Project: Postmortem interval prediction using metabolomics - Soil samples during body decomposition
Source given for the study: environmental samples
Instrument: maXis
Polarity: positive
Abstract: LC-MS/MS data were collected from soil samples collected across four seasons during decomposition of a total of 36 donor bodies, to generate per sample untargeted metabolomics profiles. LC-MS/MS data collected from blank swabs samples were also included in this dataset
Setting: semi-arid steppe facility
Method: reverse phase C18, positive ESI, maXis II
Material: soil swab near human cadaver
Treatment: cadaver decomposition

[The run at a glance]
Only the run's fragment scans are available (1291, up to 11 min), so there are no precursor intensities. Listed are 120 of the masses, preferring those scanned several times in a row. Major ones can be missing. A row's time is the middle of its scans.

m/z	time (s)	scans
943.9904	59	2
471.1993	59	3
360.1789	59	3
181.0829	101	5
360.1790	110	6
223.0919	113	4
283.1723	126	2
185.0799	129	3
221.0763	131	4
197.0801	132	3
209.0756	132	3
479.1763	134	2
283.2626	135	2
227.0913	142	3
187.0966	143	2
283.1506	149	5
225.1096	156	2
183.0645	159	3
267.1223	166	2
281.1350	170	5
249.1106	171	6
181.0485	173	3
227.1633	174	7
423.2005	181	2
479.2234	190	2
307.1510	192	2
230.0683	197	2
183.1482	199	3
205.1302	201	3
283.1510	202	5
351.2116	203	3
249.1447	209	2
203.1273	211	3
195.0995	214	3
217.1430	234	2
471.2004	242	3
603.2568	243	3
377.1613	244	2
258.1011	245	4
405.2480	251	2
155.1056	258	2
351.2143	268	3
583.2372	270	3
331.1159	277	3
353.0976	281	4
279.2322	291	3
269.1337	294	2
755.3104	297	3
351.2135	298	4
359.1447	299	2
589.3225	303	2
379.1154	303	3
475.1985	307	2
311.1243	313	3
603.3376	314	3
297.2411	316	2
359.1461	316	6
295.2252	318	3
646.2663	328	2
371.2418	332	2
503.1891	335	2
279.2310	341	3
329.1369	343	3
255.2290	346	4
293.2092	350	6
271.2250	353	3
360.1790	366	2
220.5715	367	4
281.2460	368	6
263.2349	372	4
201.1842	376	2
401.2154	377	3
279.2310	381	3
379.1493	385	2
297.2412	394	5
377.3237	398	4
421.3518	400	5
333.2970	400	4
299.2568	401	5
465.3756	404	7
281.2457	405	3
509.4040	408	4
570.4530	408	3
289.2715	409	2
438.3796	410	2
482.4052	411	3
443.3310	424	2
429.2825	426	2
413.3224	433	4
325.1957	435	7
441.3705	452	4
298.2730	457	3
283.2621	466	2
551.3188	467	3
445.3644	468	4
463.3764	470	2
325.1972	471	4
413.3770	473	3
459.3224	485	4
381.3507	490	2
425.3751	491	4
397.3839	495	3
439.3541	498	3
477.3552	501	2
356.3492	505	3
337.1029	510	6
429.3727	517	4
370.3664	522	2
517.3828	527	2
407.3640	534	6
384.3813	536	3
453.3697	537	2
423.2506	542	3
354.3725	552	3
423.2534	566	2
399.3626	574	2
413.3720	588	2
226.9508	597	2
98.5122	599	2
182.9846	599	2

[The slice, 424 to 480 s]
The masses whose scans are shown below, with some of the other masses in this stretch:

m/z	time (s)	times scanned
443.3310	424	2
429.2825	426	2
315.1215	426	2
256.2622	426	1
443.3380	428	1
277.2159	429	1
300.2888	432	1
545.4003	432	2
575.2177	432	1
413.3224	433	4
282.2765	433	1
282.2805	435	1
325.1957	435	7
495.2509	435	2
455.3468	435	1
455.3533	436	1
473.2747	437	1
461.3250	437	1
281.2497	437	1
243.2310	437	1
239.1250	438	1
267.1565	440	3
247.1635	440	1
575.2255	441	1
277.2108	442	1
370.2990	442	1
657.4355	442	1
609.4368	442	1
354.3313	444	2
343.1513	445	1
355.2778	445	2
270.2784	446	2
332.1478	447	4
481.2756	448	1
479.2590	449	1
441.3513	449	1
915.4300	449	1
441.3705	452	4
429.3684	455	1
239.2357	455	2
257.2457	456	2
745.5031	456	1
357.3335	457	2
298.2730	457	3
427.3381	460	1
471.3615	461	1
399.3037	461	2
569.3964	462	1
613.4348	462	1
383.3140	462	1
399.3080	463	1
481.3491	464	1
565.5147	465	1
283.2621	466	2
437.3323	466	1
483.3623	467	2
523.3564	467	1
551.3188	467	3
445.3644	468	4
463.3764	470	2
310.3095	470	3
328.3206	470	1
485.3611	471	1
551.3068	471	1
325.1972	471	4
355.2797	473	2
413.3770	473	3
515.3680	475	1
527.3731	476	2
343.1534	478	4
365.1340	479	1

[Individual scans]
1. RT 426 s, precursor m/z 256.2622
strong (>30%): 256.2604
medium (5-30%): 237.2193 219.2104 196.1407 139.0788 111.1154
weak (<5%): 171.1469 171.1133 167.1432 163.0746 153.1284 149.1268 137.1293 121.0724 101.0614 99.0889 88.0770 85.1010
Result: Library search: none. No formula scored well. By mass alone: 111.1154 C8H15+, 88.0770 C4H10NO+, 85.1010 C6H13+.

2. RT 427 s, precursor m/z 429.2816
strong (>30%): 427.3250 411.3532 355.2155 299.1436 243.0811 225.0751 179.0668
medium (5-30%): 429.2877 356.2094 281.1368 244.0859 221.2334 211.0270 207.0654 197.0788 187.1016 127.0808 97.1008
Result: Composition C23H41O7+; not identified further. This scan alone may not settle the call. Some main peaks are unassigned, so the spectrum may be mixed.

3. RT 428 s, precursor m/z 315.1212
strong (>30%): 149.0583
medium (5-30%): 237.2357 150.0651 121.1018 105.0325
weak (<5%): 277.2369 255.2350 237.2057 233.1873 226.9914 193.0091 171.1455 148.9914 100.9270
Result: [M+H]+ of C18H18O5, probably Diethylene glycol dibenzoate, O=C(OCCOCCOC(=O)c1ccccc1)c1ccccc1. This scan alone may not settle the call.
Peak formulas, by exact mass:
105.0325 C7H5O+ benzoyl
121.1018 C9H13+ loss of C9H6O5
149.0583 C9H9O2+ (piece *CCOC(=O)c1ccccc1)
Ranked candidates for C18H18O5 [M+H]+:
Diethylene glycol dibenzoate, O=C(OCCOCCOC(=O)c1ccccc1)c1ccccc1: 87%
something else: 13%

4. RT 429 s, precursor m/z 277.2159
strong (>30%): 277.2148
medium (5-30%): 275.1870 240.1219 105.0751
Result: Ion formula probably C18H29O2+. This scan alone may not settle the call.

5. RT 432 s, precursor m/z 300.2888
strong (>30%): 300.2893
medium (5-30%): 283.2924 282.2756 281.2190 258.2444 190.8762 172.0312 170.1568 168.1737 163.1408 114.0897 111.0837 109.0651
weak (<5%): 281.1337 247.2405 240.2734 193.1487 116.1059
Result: Ion formula probably C18H38NO2+.

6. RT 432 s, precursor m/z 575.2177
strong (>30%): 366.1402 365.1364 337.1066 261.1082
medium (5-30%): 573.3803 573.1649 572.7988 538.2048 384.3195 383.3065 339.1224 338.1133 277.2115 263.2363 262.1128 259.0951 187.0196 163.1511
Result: Ion formula probably C31H36NaO9+. This scan alone may not settle the call.
Peak formulas, by exact mass:
261.1082 C13H18NaO4+

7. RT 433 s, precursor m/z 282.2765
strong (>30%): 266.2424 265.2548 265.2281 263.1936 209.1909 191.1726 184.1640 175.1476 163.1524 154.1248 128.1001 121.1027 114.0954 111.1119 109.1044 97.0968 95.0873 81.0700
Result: Ion formula probably C18H36NO+.

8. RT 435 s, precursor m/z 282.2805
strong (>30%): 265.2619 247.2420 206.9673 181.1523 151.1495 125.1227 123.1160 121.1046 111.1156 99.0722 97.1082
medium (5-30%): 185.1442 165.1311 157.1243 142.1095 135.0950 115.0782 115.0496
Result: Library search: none. No formula scored well. Neutral losses: H2O + NH3 to 247.2420. By mass alone: 151.1495 C11H19+, 111.1156 C8H15+.

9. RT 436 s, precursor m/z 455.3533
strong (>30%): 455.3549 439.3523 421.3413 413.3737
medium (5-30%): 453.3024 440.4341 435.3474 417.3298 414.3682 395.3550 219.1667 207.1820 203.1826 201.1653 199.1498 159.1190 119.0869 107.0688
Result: Ion formula probably C30H47O3+. This scan alone may not settle the call. Some main peaks are unassigned, so the spectrum may be mixed.

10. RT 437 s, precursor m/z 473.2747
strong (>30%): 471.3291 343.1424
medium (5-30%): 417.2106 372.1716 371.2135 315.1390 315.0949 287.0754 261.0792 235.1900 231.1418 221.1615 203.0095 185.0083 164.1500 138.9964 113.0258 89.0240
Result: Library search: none. No formula scored well. Neutral losses: C4H8 to 417.2106.

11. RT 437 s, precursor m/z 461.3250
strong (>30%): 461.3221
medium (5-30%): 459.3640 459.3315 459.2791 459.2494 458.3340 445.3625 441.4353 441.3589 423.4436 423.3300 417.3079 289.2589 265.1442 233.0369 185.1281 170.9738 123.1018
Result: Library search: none. No formula scored well.

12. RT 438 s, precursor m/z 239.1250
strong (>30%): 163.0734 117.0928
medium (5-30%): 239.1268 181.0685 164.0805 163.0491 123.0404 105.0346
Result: Ion C13H19O4+, likely [M+H]+ of C13H18O4; structure open. Class: Benzene and substituted derivatives.
Peak formulas, by exact mass:
105.0346 C7H5O+ loss of C6H14O3
117.0928 C6H13O2+ loss of C7H6O2
163.0734 C10H11O2+ loss of C3H8O2
239.1268 C13H19O4+ (precursor)
Ranked candidates for C13H18O4 [M+H]+:
1-(2-hydroxypropoxy)propan-2-yl benzoate, CC(O)COCC(C)OC(=O)c1ccccc1: 19%
1-(1-hydroxypropan-2-yloxy)propan-2-yl benzoate, CC(CO)OCC(C)OC(=O)c1ccccc1: 7%
something else: 74%

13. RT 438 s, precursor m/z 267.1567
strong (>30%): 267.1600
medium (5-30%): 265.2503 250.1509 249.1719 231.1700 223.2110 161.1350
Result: Ion formula probably C15H23O4+. This scan alone may not settle the call.

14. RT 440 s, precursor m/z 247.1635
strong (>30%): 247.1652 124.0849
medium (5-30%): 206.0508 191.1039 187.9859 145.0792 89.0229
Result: Composition C12H19N6+; not identified further. This scan alone may not settle the call. Some main peaks are unassigned, so the spectrum may be mixed.

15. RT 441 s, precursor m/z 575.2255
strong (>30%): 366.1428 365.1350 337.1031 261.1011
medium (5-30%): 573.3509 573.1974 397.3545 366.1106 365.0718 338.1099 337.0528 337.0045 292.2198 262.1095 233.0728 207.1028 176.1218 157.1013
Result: Ion C31H36NaO9+, likely [M+Na]+ of C31H36O9; structure open. This scan alone may not settle the call.
Peak formulas, by exact mass:
157.1013 C12H13+
207.1028 C12H15O3+

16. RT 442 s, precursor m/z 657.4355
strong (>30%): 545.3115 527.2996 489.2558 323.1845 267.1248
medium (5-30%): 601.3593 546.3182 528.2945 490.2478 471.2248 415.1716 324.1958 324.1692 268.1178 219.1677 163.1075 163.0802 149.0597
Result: Tentatively CC(C)(C)c1cc(CCC(=O)OCC(CO)(CO)COC(=O)CCc2cc(C(C)(C)C)c(O)c(C(C)(C)C)c2)cc(C(C)(C)C)c1O (C39H60O8, [M+H]+). This scan alone may not settle the call.
Peak formulas, by exact mass:
149.0597 C9H9O2+
267.1248 C14H19O5+
323.1845 C18H27O5+
415.1716 C23H27O7+
527.2996 C31H43O7+ loss of C8H18O
545.3115 C31H45O8+ loss of C8H16
Ranked candidates for C39H60O8 [M+H]+:
CC(C)(C)c1cc(CCC(=O)OCC(CO)(CO)COC(=O)CCc2cc(C(C)(C)C)c(O)c(C(C)(C)C)c2)cc(C(C)(C)C)c1O: 52%
CC(C)(C)c1cc(CCC(=O)OCC(C)(COC(=O)CCc2cc(C(C)(C)C)c(O)c(C(C)(C)C)c2)C(O)O)cc(C(C)(C)C)c1O: 3%
something else: 45%

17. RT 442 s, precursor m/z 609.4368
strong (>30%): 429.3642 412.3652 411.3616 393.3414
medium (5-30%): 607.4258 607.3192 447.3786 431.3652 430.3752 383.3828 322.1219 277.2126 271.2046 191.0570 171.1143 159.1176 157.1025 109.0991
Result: Ion formula probably C35H61O8+.
Peak formulas, by exact mass:
157.1025 C12H13+
159.1176 C12H15+
191.0570 C7H11O6+
271.2046 C19H27O+
411.3616 C29H47O+ loss of C6H14O7
431.3652 C32H47+
447.3786 C29H51O3+ loss of C6H10O5

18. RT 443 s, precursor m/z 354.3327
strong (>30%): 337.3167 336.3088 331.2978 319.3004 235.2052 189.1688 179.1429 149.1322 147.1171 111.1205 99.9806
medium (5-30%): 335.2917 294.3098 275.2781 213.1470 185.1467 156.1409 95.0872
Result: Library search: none. No formula scored well. Neutral losses: C2H4O2 to 294.3098. By mass alone: 95.0872 C7H11+.

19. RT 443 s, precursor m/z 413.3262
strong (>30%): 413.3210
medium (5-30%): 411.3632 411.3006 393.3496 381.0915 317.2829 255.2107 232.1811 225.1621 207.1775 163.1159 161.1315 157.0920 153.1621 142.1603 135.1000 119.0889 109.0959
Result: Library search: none. No formula scored well. By mass alone: 153.1621 C11H21+, 142.1603 C9H20N+, 135.1000 C6H15O3+.

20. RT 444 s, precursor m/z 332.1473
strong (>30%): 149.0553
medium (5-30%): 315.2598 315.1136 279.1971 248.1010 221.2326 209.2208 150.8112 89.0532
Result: Ion formula probably C18H22NO5+. This scan alone may not settle the call. Some main peaks are unassigned, so the spectrum may be mixed.

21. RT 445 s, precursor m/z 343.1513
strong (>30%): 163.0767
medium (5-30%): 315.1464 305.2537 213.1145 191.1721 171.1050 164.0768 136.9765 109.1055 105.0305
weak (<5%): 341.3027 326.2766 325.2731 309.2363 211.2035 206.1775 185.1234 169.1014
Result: [M+H]+ of C20H22O5; probably Di(propylene glycol) dibenzoate, CC(COCC(C)OC(=O)c1ccccc1)OC(=O)c1ccccc1 or a near isomer. Class: Benzene and substituted derivatives. This scan alone may not settle the call.
Peak formulas, by exact mass:
163.0767 C10H11O2+ loss of C10H12O3
169.1014 C13H13+ loss of C7H10O5
213.1145 C11H17O4+ loss of C9H6O
Ranked candidates for C20H22O5 [M+H]+:
Di(propylene glycol) dibenzoate, CC(COCC(C)OC(=O)c1ccccc1)OC(=O)c1ccccc1: 39%
2-(2-benzoyloxypropoxy)propyl benzoate, CC(COC(=O)c1ccccc1)OCC(C)OC(=O)c1ccccc1: 9%
3-(3-benzoyloxypropoxy)propyl benzoate, O=C(OCCCOCCCOC(=O)c1ccccc1)c1ccccc1: 8%
2-(1-benzoyloxypropan-2-yloxy)propyl benzoate, CC(COC(=O)c1ccccc1)OC(C)COC(=O)c1ccccc1: 7%
something else: 37%

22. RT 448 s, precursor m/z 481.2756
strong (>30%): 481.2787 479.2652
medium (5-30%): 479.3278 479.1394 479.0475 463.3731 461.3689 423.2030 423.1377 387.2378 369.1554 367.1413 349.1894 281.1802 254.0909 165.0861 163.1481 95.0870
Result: Composition C24H42NaO8+; not identified further. Another ion of the same compound would help confirm this.

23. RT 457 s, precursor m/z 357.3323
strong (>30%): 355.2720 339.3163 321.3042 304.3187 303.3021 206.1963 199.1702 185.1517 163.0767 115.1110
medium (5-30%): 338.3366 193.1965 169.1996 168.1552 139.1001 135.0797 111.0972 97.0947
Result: Ion formula probably C22H45O3+. This scan alone may not settle the call. Some main peaks are unassigned, so the spectrum may be mixed.

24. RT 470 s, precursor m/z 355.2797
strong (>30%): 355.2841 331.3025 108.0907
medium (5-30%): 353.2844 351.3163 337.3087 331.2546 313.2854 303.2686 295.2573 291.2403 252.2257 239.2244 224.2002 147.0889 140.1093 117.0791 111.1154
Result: Ion formula probably C21H39O4+. This scan alone may not settle the call. Some main peaks are unassigned, so the spectrum may be mixed.

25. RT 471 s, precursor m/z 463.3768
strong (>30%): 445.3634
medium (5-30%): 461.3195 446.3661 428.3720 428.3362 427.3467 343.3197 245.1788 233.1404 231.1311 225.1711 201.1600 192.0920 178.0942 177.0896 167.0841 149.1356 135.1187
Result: Ion formula probably C29H51O4+. This scan alone may not settle the call.

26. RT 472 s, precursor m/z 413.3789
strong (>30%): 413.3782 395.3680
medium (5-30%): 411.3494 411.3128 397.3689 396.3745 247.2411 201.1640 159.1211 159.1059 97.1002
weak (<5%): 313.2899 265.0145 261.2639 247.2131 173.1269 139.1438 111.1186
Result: Ion formula probably C29H49O+.
Peak formulas, by exact mass:
97.1002 C7H13+
111.1186 C8H15+
201.1640 C15H21+
247.2411 C18H31+ loss of C11H18O
313.2899 C23H37+ loss of C6H12O
395.3680 C29H47+ loss of H2O
413.3782 C29H49O+ (precursor)

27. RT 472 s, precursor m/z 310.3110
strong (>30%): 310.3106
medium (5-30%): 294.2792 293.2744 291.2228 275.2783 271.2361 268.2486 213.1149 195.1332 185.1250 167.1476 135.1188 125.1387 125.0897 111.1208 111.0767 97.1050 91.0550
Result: Ion formula probably C20H40NO+. This scan alone may not settle the call. Some main peaks are unassigned, so the spectrum may be mixed.

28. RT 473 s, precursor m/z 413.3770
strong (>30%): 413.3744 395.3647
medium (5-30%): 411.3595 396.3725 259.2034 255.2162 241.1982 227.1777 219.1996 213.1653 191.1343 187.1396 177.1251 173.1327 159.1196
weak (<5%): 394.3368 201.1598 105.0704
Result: Ion formula probably C29H49O+.
Peak formulas, by exact mass:
105.0704 C8H9+
173.1327 C13H17+
213.1653 C16H21+
227.1777 C17H23+ loss of C12H26O
259.2034 C18H27O+ loss of C11H22
395.3647 C29H47+ loss of H2O
413.3744 C29H49O+ (precursor)

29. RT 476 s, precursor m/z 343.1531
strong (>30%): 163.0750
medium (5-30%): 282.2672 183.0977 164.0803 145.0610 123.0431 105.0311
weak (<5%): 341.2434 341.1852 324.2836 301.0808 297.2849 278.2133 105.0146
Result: [M+H]+ of C20H22O5, probably Di(propylene glycol) dibenzoate, CC(COCC(C)OC(=O)c1ccccc1)OC(=O)c1ccccc1. This scan alone may not settle the call.
Peak formulas, by exact mass:
123.0431 C7H7O2+ (piece *OC(=O)c1ccccc1)
163.0750 C10H11O2+ (piece *CC(C)OC(=O)c1ccccc1)
Ranked candidates for C20H22O5 [M+H]+:
Di(propylene glycol) dibenzoate, CC(COCC(C)OC(=O)c1ccccc1)OC(=O)c1ccccc1: 76%
2-(2-benzoyloxypropoxy)propyl benzoate, CC(COC(=O)c1ccccc1)OCC(C)OC(=O)c1ccccc1: 5%
3-(3-benzoyloxypropoxy)propyl benzoate, O=C(OCCCOCCCOC(=O)c1ccccc1)c1ccccc1: 3%
something else: 16%

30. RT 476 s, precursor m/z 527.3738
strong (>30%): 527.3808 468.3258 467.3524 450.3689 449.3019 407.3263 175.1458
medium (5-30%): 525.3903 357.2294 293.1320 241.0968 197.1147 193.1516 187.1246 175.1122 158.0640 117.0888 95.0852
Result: Ion formula probably C33H51O5+. This scan alone may not settle the call.

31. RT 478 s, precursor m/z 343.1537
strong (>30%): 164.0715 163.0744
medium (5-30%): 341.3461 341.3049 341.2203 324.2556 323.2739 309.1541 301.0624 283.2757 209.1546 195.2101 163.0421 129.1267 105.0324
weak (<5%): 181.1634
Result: [M+H]+ of C20H22O5, probably Di(propylene glycol) dibenzoate, CC(COCC(C)OC(=O)c1ccccc1)OC(=O)c1ccccc1. This scan alone may not settle the call.
Peak formulas, by exact mass:
105.0324 C7H5O+ benzoyl
129.1267 C8H17O+
163.0744 C10H11O2+ (piece *CC(C)OC(=O)c1ccccc1)
Ranked candidates for C20H22O5 [M+H]+:
Di(propylene glycol) dibenzoate, CC(COCC(C)OC(=O)c1ccccc1)OC(=O)c1ccccc1: 76%
2-(2-benzoyloxypropoxy)propyl benzoate, CC(COC(=O)c1ccccc1)OCC(C)OC(=O)c1ccccc1: 5%
3-(3-benzoyloxypropoxy)propyl benzoate, O=C(OCCCOCCCOC(=O)c1ccccc1)c1ccccc1: 3%
something else: 16%

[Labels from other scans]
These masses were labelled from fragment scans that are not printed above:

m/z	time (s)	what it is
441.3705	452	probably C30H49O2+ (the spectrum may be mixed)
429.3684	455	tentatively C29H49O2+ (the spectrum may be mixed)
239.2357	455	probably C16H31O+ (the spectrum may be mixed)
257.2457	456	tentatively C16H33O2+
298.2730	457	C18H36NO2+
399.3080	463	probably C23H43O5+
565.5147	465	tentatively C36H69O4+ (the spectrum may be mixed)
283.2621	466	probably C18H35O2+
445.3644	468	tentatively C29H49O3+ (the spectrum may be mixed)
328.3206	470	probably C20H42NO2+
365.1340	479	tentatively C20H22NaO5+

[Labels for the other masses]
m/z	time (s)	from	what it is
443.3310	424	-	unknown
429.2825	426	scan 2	probably C23H41O7+ (the spectrum may be mixed)
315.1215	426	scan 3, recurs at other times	likely Diethylene glycol dibenzoate, C18H18O5 [M+H]+, usually a lab contaminant (perhaps background, or a peak's tail)
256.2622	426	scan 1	unknown
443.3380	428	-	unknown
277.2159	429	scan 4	tentatively C18H29O2+
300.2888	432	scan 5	tentatively C18H38NO2+
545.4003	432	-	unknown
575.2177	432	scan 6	tentatively C31H36NaO9+
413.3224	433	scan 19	unknown
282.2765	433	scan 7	tentatively C18H36NO+
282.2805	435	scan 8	unknown
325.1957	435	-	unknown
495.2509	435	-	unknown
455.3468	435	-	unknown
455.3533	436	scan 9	tentatively C30H47O3+ (the spectrum may be mixed)
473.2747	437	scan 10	unknown
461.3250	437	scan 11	unknown
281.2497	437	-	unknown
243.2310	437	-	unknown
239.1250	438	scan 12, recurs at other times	probably C13H18O4 [M+H]+ (perhaps background, or a peak's tail)
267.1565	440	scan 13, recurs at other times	tentatively C15H23O4+ (perhaps background, or a peak's tail)
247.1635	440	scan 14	probably C12H19N6+ (the spectrum may be mixed)
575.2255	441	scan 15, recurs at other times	probably C31H36O9 [M+Na]+ (perhaps background, or a peak's tail)
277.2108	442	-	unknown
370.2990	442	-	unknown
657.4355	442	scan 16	tentatively CC(C)(C)c1cc(CCC(=O)OCC(CO)(CO)COC(=O)CCc2cc(C(C)(C)C)c(O)c(C(C)(C)C)c2)cc(C(C)(C)C)c1O, C39H60O8 [M+H]+, usually a lab contaminant
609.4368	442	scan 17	tentatively C35H61O8+
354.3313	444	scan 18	unknown
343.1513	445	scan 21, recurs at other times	likely Di(propylene glycol) dibenzoate or an isomer, C20H22O5 [M+H]+, usually a lab contaminant (perhaps background, or a peak's tail)
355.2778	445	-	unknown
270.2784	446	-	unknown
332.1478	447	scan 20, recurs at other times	tentatively C18H22NO5+ (the spectrum may be mixed) (perhaps background, or a peak's tail)
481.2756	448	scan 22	probably C24H42NaO8+
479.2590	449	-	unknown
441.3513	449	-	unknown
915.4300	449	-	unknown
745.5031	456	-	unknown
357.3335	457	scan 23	tentatively C22H45O3+ (the spectrum may be mixed)
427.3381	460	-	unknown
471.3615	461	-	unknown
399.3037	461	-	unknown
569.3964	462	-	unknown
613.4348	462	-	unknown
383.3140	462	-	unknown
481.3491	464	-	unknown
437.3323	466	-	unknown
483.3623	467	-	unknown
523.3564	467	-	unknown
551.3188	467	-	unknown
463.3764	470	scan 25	tentatively C29H51O4+
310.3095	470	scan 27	tentatively C20H40NO+ (the spectrum may be mixed)
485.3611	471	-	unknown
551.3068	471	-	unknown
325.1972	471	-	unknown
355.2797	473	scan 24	tentatively C21H39O4+ (the spectrum may be mixed)
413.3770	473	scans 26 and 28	tentatively C29H49O+
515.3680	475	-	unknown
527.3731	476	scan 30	tentatively C33H51O5+
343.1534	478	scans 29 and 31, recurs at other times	likely Di(propylene glycol) dibenzoate, C20H22O5 [M+H]+, usually a lab contaminant (perhaps background, or a peak's tail)